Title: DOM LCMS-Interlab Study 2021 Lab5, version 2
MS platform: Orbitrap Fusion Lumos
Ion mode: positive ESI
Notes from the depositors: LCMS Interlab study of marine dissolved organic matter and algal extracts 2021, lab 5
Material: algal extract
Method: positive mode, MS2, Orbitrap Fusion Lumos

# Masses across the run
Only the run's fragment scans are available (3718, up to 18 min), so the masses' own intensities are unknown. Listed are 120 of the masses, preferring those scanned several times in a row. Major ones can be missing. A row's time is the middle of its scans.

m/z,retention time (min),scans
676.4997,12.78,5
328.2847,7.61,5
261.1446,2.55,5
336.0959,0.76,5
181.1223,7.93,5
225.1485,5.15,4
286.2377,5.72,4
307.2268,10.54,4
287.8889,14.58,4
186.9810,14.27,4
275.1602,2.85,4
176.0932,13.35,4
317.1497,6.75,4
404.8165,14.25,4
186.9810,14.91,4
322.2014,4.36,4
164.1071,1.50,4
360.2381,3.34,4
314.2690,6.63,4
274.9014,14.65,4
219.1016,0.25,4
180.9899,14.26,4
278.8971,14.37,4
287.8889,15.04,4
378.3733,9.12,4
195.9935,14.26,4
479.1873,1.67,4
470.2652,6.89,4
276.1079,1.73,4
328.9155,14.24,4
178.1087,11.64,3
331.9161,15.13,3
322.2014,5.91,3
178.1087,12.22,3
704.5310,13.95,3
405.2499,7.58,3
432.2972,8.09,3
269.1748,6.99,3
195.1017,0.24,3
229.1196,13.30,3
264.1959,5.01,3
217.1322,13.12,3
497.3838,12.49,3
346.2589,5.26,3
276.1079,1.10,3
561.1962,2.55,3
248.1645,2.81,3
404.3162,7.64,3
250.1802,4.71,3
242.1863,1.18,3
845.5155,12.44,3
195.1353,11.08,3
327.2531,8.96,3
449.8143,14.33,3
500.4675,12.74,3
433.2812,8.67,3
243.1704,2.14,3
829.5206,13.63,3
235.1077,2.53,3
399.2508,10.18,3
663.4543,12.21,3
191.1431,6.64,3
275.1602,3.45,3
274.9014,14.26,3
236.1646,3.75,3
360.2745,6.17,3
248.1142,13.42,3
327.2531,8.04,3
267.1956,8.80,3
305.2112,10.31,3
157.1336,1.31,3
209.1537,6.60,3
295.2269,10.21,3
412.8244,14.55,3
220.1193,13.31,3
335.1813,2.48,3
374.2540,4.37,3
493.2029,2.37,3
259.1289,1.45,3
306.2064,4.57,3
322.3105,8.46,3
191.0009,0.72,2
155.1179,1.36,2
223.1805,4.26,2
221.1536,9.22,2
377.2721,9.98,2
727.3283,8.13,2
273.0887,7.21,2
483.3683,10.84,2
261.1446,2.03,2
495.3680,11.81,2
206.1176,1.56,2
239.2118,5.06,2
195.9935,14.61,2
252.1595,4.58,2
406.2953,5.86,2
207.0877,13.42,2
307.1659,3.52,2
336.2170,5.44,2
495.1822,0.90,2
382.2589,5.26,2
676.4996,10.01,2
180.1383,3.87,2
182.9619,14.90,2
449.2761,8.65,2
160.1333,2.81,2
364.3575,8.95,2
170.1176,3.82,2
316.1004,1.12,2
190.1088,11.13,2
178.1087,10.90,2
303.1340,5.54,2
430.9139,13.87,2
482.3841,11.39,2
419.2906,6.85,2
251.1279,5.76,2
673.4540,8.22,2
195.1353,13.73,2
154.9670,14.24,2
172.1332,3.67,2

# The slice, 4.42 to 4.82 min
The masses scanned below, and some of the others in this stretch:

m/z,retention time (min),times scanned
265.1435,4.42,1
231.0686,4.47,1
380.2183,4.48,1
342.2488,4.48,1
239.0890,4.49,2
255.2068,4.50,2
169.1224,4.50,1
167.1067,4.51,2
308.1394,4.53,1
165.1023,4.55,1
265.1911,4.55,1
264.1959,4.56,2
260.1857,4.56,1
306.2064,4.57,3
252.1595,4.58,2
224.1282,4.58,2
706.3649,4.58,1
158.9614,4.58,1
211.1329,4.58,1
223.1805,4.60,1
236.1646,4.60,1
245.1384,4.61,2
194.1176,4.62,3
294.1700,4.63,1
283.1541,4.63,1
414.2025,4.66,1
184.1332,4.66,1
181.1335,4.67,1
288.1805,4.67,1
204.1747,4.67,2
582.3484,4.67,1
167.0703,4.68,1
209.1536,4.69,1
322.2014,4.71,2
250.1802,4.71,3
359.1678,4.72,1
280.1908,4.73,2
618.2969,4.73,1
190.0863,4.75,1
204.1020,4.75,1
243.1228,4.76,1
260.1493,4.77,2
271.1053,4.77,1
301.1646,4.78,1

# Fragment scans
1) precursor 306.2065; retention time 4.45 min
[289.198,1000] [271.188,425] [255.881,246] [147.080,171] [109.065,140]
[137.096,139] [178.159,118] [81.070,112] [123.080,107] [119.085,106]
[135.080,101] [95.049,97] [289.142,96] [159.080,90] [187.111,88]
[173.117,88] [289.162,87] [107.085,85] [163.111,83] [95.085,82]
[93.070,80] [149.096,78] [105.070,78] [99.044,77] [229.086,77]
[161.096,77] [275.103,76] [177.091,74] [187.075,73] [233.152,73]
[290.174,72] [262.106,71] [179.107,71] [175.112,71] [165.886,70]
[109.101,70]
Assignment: Ion C18H28NO3+, likely [M+NH4]+ of C18H24O3; structure open. Some main peaks are unassigned, so the spectrum may be mixed.

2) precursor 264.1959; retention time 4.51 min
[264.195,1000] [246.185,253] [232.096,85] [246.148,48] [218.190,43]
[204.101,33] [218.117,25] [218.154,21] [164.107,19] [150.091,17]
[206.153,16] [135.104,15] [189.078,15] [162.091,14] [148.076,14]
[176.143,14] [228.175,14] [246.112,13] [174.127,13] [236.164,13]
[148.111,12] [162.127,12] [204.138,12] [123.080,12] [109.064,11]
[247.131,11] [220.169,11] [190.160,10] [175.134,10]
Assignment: Ion C16H26NO2+, likely [M+H]+ of C16H25NO2; structure open.
Assigned peaks: 264.195 C16H26NO2+ precursor; 246.185 C16H24NO+ (loss of H2O); 236.164 C14H22NO2+ (loss of C2H4); 228.175 C16H22N+ (loss of 2 H2O); 220.169 C14H22NO+ (loss of C2H4O); 218.190 C15H24N+ (loss of CH2O2); 218.154 C14H20NO+ (loss of C2H6O); 206.153 C13H20NO+ (loss of C3H6O); 204.138 C13H18NO+ (loss of C3H8O); 176.143 C12H18N+ (loss of C4H8O2); 174.127 C12H16N+ (loss of C4H10O2); 164.107 C10H14NO+; 162.127 C11H16N+; 162.091 C10H12NO+; 150.091 C9H12NO+; 148.111 C10H14N+; 148.076 C9H10NO+; 123.080 C8H11O+; 109.064 C7H9O+

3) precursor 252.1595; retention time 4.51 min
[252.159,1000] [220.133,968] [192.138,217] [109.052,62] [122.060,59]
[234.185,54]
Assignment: Ion C14H22NO3+, likely [M+H]+ of C14H21NO3; structure open.
Candidates for C14H21NO3 [M+H]+, with the chance of each: 0.10 COC(=O)CCCCCCCc1ccc(O)cn1 (in silico); 0.90 none of these
Assigned peaks: 252.159 C14H22NO3+ precursor; 220.133 C13H18NO2+ (loss of CH4O); 192.138 C12H18NO+ (loss of C2H4O2); 122.060 C7H8NO+

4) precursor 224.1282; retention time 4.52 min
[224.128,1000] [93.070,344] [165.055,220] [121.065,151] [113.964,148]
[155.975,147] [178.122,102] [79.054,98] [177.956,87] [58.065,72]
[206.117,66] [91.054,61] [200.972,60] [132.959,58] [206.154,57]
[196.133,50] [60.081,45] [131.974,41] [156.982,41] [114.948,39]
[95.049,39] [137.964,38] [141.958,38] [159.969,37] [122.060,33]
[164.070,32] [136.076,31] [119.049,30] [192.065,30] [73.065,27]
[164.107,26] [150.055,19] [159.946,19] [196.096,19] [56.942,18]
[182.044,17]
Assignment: Composition C12H18NO3+; not identified further.
Assigned peaks: 224.128 C12H18NO3+ precursor; 206.117 C12H16NO2+ (loss of H2O); 196.133 C11H18NO2+ (loss of CO); 196.096 C10H14NO3+ (loss of C2H4); 178.122 C11H16NO+ (loss of CH2O2); 165.055 C9H9O3+ (loss of C3H9N); 164.107 C10H14NO+ (loss of C2H4O2); 164.070 C9H10NO2+ (loss of C3H8O); 150.055 C8H8NO2+ (loss of C4H10O); 136.076 C8H10NO+ (loss of C4H8O2); 122.060 C7H8NO+; 121.065 C8H9O+; 119.049 C8H7O+; 95.049 C6H7O+; 93.070 C7H9+; 91.054 C7H7+; 79.054 C6H7+; 73.065 C4H9O+; 60.081 C3H10N+; 58.065 C3H8N+

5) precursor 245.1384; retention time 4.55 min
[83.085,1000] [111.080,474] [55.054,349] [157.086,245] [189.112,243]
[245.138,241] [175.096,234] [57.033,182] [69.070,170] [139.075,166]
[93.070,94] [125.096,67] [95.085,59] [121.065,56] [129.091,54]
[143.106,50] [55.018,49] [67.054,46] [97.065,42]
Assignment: Ion C12H21O5+, likely [M+H]+ of C12H20O5; structure open.
Assigned peaks: 245.138 C12H21O5+ precursor; 189.112 C9H17O4+ (loss of C3H4O); 175.096 C8H15O4+ (loss of C4H6O); 157.086 C8H13O3+ (loss of C4H8O2); 143.106 C8H15O2+; 139.075 C8H11O2+; 129.091 C7H13O2+; 125.096 C8H13O+; 121.065 C8H9O+; 111.080 C7H11O+; 97.065 C6H9O+; 95.085 C7H11+; 93.070 C7H9+; 83.085 C6H11+; 69.070 C5H9+; 67.054 C5H7+; 57.033 C3H5O+; 55.054 C4H7+; 55.018 C3H3O+

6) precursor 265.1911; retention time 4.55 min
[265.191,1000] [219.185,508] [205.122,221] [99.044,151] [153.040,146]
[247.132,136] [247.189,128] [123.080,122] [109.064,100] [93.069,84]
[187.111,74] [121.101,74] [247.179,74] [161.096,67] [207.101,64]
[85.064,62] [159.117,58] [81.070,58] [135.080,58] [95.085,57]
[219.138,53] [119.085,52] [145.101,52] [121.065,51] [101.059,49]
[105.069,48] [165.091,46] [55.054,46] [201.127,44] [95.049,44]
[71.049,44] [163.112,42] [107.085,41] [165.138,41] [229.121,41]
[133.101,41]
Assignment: Composition C15H25N2O2+; not identified further.
Assigned peaks: 265.191 C15H25N2O2+ precursor; 219.185 C14H23N2+ (loss of CH2O2); 219.138 C14H19O2+ (loss of CH6N2); 205.122 C13H17O2+ (loss of C2H8N2); 201.127 C14H17O+; 187.111 C13H15O+; 165.138 C10H17N2+; 165.091 C10H13O2+; 163.112 C11H15O+; 161.096 C11H13O+; 159.117 C12H15+; 145.101 C11H13+; 135.080 C9H11O+; 133.101 C10H13+; 123.080 C8H11O+; 121.101 C9H13+; 121.065 C8H9O+; 119.085 C9H11+; 109.064 C7H9O+; 107.085 C8H11+; 105.069 C8H9+; 101.059 C5H9O2+; 99.044 C5H7O2+; 95.085 C7H11+; 95.049 C6H7O+; 93.069 C7H9+; 85.064 C5H9O+; 81.070 C6H9+; 71.049 C4H7O+; 55.054 C4H7+

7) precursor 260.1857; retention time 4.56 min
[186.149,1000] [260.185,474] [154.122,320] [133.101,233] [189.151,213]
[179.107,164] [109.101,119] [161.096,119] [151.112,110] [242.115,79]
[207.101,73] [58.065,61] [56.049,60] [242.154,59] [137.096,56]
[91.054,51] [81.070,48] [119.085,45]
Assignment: Composition C13H26NO4+; not identified further.
Assigned peaks: 260.185 C13H26NO4+ precursor; 189.151 C13H19N+•; 186.149 C10H20NO2+ (loss of C3H6O2); 179.107 C11H15O2+; 161.096 C11H13O+; 154.122 C9H16NO+; 151.112 C10H15O+; 137.096 C9H13O+; 133.101 C10H13+; 119.085 C9H11+; 109.101 C8H13+; 91.054 C7H7+; 81.070 C6H9+; 58.065 C3H8N+; 56.049 C3H6N+

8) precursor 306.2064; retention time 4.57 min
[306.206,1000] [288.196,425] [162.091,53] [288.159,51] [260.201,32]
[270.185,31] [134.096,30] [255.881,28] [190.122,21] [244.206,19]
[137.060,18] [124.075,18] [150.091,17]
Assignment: Ion C18H28NO3+, likely [M+H]+ of C18H27NO3; structure open.
Assigned peaks: 306.206 C18H28NO3+ precursor; 288.196 C18H26NO2+ (loss of H2O); 270.185 C18H24NO+ (loss of 2 H2O); 260.201 C17H26NO+ (loss of CH2O2); 244.206 C17H26N+ (loss of CH2O3); 190.122 C12H16NO+; 162.091 C10H12NO+; 150.091 C9H12NO+; 137.060 C8H9O2+; 134.096 C9H12N+; 124.075 C7H10NO+

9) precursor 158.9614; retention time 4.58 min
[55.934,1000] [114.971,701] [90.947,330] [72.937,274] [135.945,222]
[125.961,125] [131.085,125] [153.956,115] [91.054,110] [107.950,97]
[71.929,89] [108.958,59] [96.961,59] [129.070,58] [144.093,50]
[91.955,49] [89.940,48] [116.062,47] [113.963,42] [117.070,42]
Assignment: Likely salt cluster ion.

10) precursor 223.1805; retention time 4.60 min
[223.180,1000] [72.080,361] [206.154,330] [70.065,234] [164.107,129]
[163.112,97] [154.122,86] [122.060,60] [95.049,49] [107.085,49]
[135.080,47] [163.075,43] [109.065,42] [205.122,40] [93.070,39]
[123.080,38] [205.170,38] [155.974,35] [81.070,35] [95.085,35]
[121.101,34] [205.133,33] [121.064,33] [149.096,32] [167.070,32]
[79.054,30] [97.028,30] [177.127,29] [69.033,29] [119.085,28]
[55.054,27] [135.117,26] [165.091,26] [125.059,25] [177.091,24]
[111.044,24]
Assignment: Ion C13H23N2O+, likely [M+H]+ of C13H22N2O; structure open.
Assigned peaks: 223.180 C13H23N2O+ precursor; 206.154 C13H20NO+ (loss of NH3); 205.170 C13H21N2+ (loss of H2O); 177.127 C12H17O+ (loss of CH6N2); 164.107 C10H14NO+ (loss of C3H9N); 163.112 C11H15O+ (loss of C2H8N2); 154.122 C9H16NO+ (loss of C4H7N); 149.096 C10H13O+ (loss of C3H10N2); 135.117 C10H15+ (loss of C3H8N2O); 135.080 C9H11O+ (loss of C4H12N2); 123.080 C8H11O+; 122.060 C7H8NO+; 121.101 C9H13+; 121.064 C8H9O+; 119.085 C9H11+; 109.065 C7H9O+; 107.085 C8H11+; 95.085 C7H11+; 95.049 C6H7O+; 93.070 C7H9+; 81.070 C6H9+; 79.054 C6H7+; 72.080 C4H10N+; 70.065 C4H8N+; 69.033 C4H5O+; 55.054 C4H7+

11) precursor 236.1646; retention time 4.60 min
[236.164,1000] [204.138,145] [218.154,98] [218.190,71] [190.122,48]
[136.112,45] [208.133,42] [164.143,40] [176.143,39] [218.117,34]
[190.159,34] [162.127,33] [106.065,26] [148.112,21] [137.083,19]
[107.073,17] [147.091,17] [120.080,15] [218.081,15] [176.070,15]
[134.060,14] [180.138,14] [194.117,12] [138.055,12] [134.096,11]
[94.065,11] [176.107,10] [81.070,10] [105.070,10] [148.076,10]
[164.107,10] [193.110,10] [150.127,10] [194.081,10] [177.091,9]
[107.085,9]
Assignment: Composition C14H22NO2+; not identified further.
Assigned peaks: 236.164 C14H22NO2+ precursor; 218.154 C14H20NO+ (loss of H2O); 208.133 C12H18NO2+ (loss of C2H4); 204.138 C13H18NO+ (loss of CH4O); 194.117 C11H16NO2+ (loss of C3H6); 190.159 C13H20N+ (loss of CH2O2); 190.122 C12H16NO+ (loss of C2H6O); 180.138 C11H18NO+ (loss of C3H4O); 177.091 C11H13O2+ (loss of C3H9N); 176.143 C12H18N+ (loss of C2H4O2); 176.107 C11H14NO+ (loss of C3H8O); 164.143 C11H18N+ (loss of C3H4O2); 164.107 C10H14NO+ (loss of C4H8O); 162.127 C11H16N+ (loss of C3H6O2); 150.127 C10H16N+ (loss of C4H6O2); 148.112 C10H14N+ (loss of C4H8O2); 148.076 C9H10NO+ (loss of C5H12O); 138.055 C7H8NO2+ (loss of C7H14); 137.083 C8H11NO+•; 136.112 C9H14N+; 134.096 C9H12N+; 134.060 C8H8NO+; 120.080 C8H10N+; 107.085 C8H11+; 107.073 C7H9N+•; 106.065 C7H8N+; 105.070 C8H9+; 94.065 C6H8N+; 81.070 C6H9+

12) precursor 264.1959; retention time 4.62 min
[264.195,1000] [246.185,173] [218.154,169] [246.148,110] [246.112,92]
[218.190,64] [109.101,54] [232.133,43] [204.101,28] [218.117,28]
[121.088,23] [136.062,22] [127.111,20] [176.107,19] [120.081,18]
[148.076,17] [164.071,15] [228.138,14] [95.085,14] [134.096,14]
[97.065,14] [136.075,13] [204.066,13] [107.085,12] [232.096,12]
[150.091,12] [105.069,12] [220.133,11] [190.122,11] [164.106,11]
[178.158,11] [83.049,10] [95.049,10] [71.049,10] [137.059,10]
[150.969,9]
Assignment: Ion C16H26NO2+, likely [M+H]+ of C16H25NO2; structure open.
Candidates for C16H25NO2 [M+H]+, with the chance of each: 0.15 Lycodoline, CC1CC2CC(=O)C3CCCN4CCCC2(O)C34C1; 0.14 Fawcettimine, CC1CC2CC(=O)C3CCCN4CCCC23C4(O)C1; 0.06 CC1CC(O)C23CCCN4CCCC42C(=O)CC3C1; 0.65 none of these
Assigned peaks: 264.195 C16H26NO2+ precursor; 246.185 C16H24NO+ (loss of H2O); 220.133 C13H18NO2+ (loss of C3H8); 218.190 C15H24N+ (loss of CH2O2); 218.154 C14H20NO+ (loss of C2H6O); 190.122 C12H16NO+ (loss of C4H10O); 178.158 C12H20N+ (loss of C4H6O2); 176.107 C11H14NO+ (loss of C5H12O); 164.106 C10H14NO+; 164.071 C9H10NO2+; 150.091 C9H12NO+; 148.076 C9H10NO+; 137.059 C8H9O2+; 136.075 C8H10NO+; 134.096 C9H12N+; 127.111 C8H15O+; 121.088 C8H11N+•; 120.081 C8H10N+; 109.101 C8H13+; 107.085 C8H11+; 105.069 C8H9+; 97.065 C6H9O+; 95.085 C7H11+; 95.049 C6H7O+; 83.049 C5H7O+; 71.049 C4H7O+

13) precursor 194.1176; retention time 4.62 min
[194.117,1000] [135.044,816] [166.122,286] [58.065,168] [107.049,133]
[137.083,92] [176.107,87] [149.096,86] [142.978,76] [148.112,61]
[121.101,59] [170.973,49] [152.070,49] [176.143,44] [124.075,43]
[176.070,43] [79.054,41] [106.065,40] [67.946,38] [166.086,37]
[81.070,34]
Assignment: Composition C11H16NO2+; not identified further.
Assigned peaks: 194.117 C11H16NO2+ precursor; 176.107 C11H14NO+ (loss of H2O); 166.122 C10H16NO+ (loss of CO); 166.086 C9H12NO2+ (loss of C2H4); 152.070 C8H10NO2+ (loss of C3H6); 149.096 C10H13O+ (loss of CH3NO); 148.112 C10H14N+ (loss of CH2O2); 137.083 C8H11NO+•; 135.044 C8H7O2+ (loss of C3H9N); 124.075 C7H10NO+ (loss of C4H6O); 121.101 C9H13+ (loss of C2H3NO2); 107.049 C7H7O+ (loss of C4H9NO); 106.065 C7H8N+ (loss of C4H8O2); 81.070 C6H9+; 79.054 C6H7+; 58.065 C3H8N+

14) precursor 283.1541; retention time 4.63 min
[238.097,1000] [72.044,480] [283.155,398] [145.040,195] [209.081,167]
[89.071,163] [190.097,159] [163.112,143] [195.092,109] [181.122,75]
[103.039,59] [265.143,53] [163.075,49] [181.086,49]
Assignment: Best ion formula, uncertain: C15H23O5+. This scan alone may not settle the call. Some main peaks are unassigned, so the spectrum may be mixed.

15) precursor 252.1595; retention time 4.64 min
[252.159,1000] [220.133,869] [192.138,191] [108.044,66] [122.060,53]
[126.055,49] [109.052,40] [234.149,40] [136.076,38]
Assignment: Ion C14H22NO3+, likely [M+H]+ of C14H21NO3; structure open.
Candidates for C14H21NO3 [M+H]+, with the chance of each: 0.10 COC(=O)CCCCCCCc1ccc(O)cn1 (in silico); 0.90 none of these
Assigned peaks: 252.159 C14H22NO3+ precursor; 234.149 C14H20NO2+ (loss of H2O); 220.133 C13H18NO2+ (loss of CH4O); 192.138 C12H18NO+ (loss of C2H4O2); 136.076 C8H10NO+; 126.055 C6H8NO2+; 122.060 C7H8NO+; 108.044 C6H6NO+

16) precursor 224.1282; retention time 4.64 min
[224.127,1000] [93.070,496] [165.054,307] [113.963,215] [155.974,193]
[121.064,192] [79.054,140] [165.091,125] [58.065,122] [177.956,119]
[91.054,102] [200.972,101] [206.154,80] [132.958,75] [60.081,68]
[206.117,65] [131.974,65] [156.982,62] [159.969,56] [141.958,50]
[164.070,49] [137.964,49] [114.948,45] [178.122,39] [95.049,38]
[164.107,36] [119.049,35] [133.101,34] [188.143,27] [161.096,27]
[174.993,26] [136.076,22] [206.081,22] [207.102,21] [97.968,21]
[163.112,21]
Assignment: Best ion formula, uncertain: C12H18NO3+.
Assigned peaks: 224.127 C12H18NO3+ precursor; 207.102 C12H15O3+ (loss of NH3); 206.117 C12H16NO2+ (loss of H2O); 178.122 C11H16NO+ (loss of CH2O2); 165.091 C10H13O2+ (loss of C2H5NO); 165.054 C9H9O3+ (loss of C3H9N); 164.107 C10H14NO+ (loss of C2H4O2); 164.070 C9H10NO2+ (loss of C3H8O); 163.112 C11H15O+ (loss of CH3NO2); 161.096 C11H13O+ (loss of CH5NO2); 136.076 C8H10NO+ (loss of C4H8O2); 133.101 C10H13+ (loss of C2H5NO3); 121.064 C8H9O+; 119.049 C8H7O+; 95.049 C6H7O+; 93.070 C7H9+; 91.054 C7H7+; 79.054 C6H7+; 60.081 C3H10N+; 58.065 C3H8N+

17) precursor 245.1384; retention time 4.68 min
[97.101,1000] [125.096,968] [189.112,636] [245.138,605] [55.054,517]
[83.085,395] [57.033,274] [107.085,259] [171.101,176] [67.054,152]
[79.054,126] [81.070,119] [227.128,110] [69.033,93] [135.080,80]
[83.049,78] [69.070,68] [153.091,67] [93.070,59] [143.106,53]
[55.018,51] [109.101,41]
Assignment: Composition C12H21O5+; not identified further.
Assigned peaks: 245.138 C12H21O5+ precursor; 227.128 C12H19O4+ (loss of H2O); 189.112 C9H17O4+ (loss of C3H4O); 171.101 C9H15O3+ (loss of C3H6O2); 153.091 C9H13O2+ (loss of C3H8O3); 143.106 C8H15O2+; 135.080 C9H11O+; 125.096 C8H13O+; 109.101 C8H13+; 107.085 C8H11+; 97.101 C7H13+; 93.070 C7H9+; 83.085 C6H11+; 83.049 C5H7O+; 81.070 C6H9+; 79.054 C6H7+; 69.070 C5H9+; 69.033 C4H5O+; 67.054 C5H7+; 57.033 C3H5O+; 55.054 C4H7+; 55.018 C3H3O+

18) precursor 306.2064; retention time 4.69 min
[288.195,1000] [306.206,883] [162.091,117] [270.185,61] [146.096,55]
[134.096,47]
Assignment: Composition C18H28NO3+; not identified further.
Assigned peaks: 306.206 C18H28NO3+ precursor; 288.195 C18H26NO2+ (loss of H2O); 270.185 C18H24NO+ (loss of 2 H2O); 162.091 C10H12NO+; 146.096 C10H12N+; 134.096 C9H12N+

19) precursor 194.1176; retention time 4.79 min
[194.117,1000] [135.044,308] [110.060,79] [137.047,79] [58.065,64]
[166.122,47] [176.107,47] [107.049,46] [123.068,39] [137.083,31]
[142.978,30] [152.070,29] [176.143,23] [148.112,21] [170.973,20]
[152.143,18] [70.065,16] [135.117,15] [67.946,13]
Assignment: Ion C11H16NO2+, likely [M+H]+ of C11H15NO2; structure open.
Assigned peaks: 194.117 C11H16NO2+ precursor; 176.107 C11H14NO+ (loss of H2O); 166.122 C10H16NO+ (loss of CO); 152.070 C8H10NO2+ (loss of C3H6); 148.112 C10H14N+ (loss of CH2O2); 137.083 C8H11NO+•; 135.117 C10H15+ (loss of CHNO2); 135.044 C8H7O2+ (loss of C3H9N); 123.068 C7H9NO+•; 110.060 C6H8NO+ (loss of C5H8O); 107.049 C7H7O+ (loss of C4H9NO); 70.065 C4H8N+; 58.065 C3H8N+

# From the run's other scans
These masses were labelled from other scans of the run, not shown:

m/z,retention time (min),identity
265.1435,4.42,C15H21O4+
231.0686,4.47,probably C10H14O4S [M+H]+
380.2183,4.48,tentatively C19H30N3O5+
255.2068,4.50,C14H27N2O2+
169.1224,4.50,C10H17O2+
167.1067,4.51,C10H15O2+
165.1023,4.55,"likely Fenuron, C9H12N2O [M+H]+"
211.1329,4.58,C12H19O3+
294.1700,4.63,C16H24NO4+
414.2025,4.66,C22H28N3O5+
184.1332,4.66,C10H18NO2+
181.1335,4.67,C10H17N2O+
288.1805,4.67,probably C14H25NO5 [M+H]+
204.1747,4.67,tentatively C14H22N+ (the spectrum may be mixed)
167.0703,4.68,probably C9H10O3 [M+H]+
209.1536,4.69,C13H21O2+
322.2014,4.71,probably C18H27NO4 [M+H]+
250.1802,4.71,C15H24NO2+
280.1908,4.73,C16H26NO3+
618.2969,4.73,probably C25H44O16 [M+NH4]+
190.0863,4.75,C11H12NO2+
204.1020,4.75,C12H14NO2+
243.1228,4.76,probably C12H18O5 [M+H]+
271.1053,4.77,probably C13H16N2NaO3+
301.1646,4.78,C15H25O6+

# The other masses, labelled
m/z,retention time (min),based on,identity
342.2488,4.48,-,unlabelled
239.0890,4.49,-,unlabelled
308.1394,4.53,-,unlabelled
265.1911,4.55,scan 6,C15H25N2O2+
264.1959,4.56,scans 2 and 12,probably C16H25NO2 [M+H]+
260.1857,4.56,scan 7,C13H26NO4+
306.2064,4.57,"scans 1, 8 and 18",probably C18H24O3 [M+NH4]+ (the spectrum may be mixed)
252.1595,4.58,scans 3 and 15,probably C14H21NO3 [M+H]+
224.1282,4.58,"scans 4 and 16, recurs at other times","C12H18NO3+ (perhaps background, or a peak's tail)"
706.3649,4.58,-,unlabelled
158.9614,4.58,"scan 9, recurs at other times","probably a salt cluster ion (perhaps background, or a peak's tail)"
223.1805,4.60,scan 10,probably C13H22N2O [M+H]+
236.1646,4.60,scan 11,C14H22NO2+
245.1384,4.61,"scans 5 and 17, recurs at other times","probably C12H20O5 [M+H]+ (perhaps background, or a peak's tail)"
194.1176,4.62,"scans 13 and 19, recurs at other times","probably C11H15NO2 [M+H]+ (perhaps background, or a peak's tail)"
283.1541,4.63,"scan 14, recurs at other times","tentatively C15H23O5+ (the spectrum may be mixed) (perhaps background, or a peak's tail)"
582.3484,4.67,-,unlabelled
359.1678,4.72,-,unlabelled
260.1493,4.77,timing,probably [M+NH4]+ of the molecule that gives 243.1228 (C12H18O5)

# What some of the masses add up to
- At 4.76 min, 2 masses probably come from one molecule, C12H18O5: 243.1228 [M+H]+ and 260.1493 [M+NH4]+.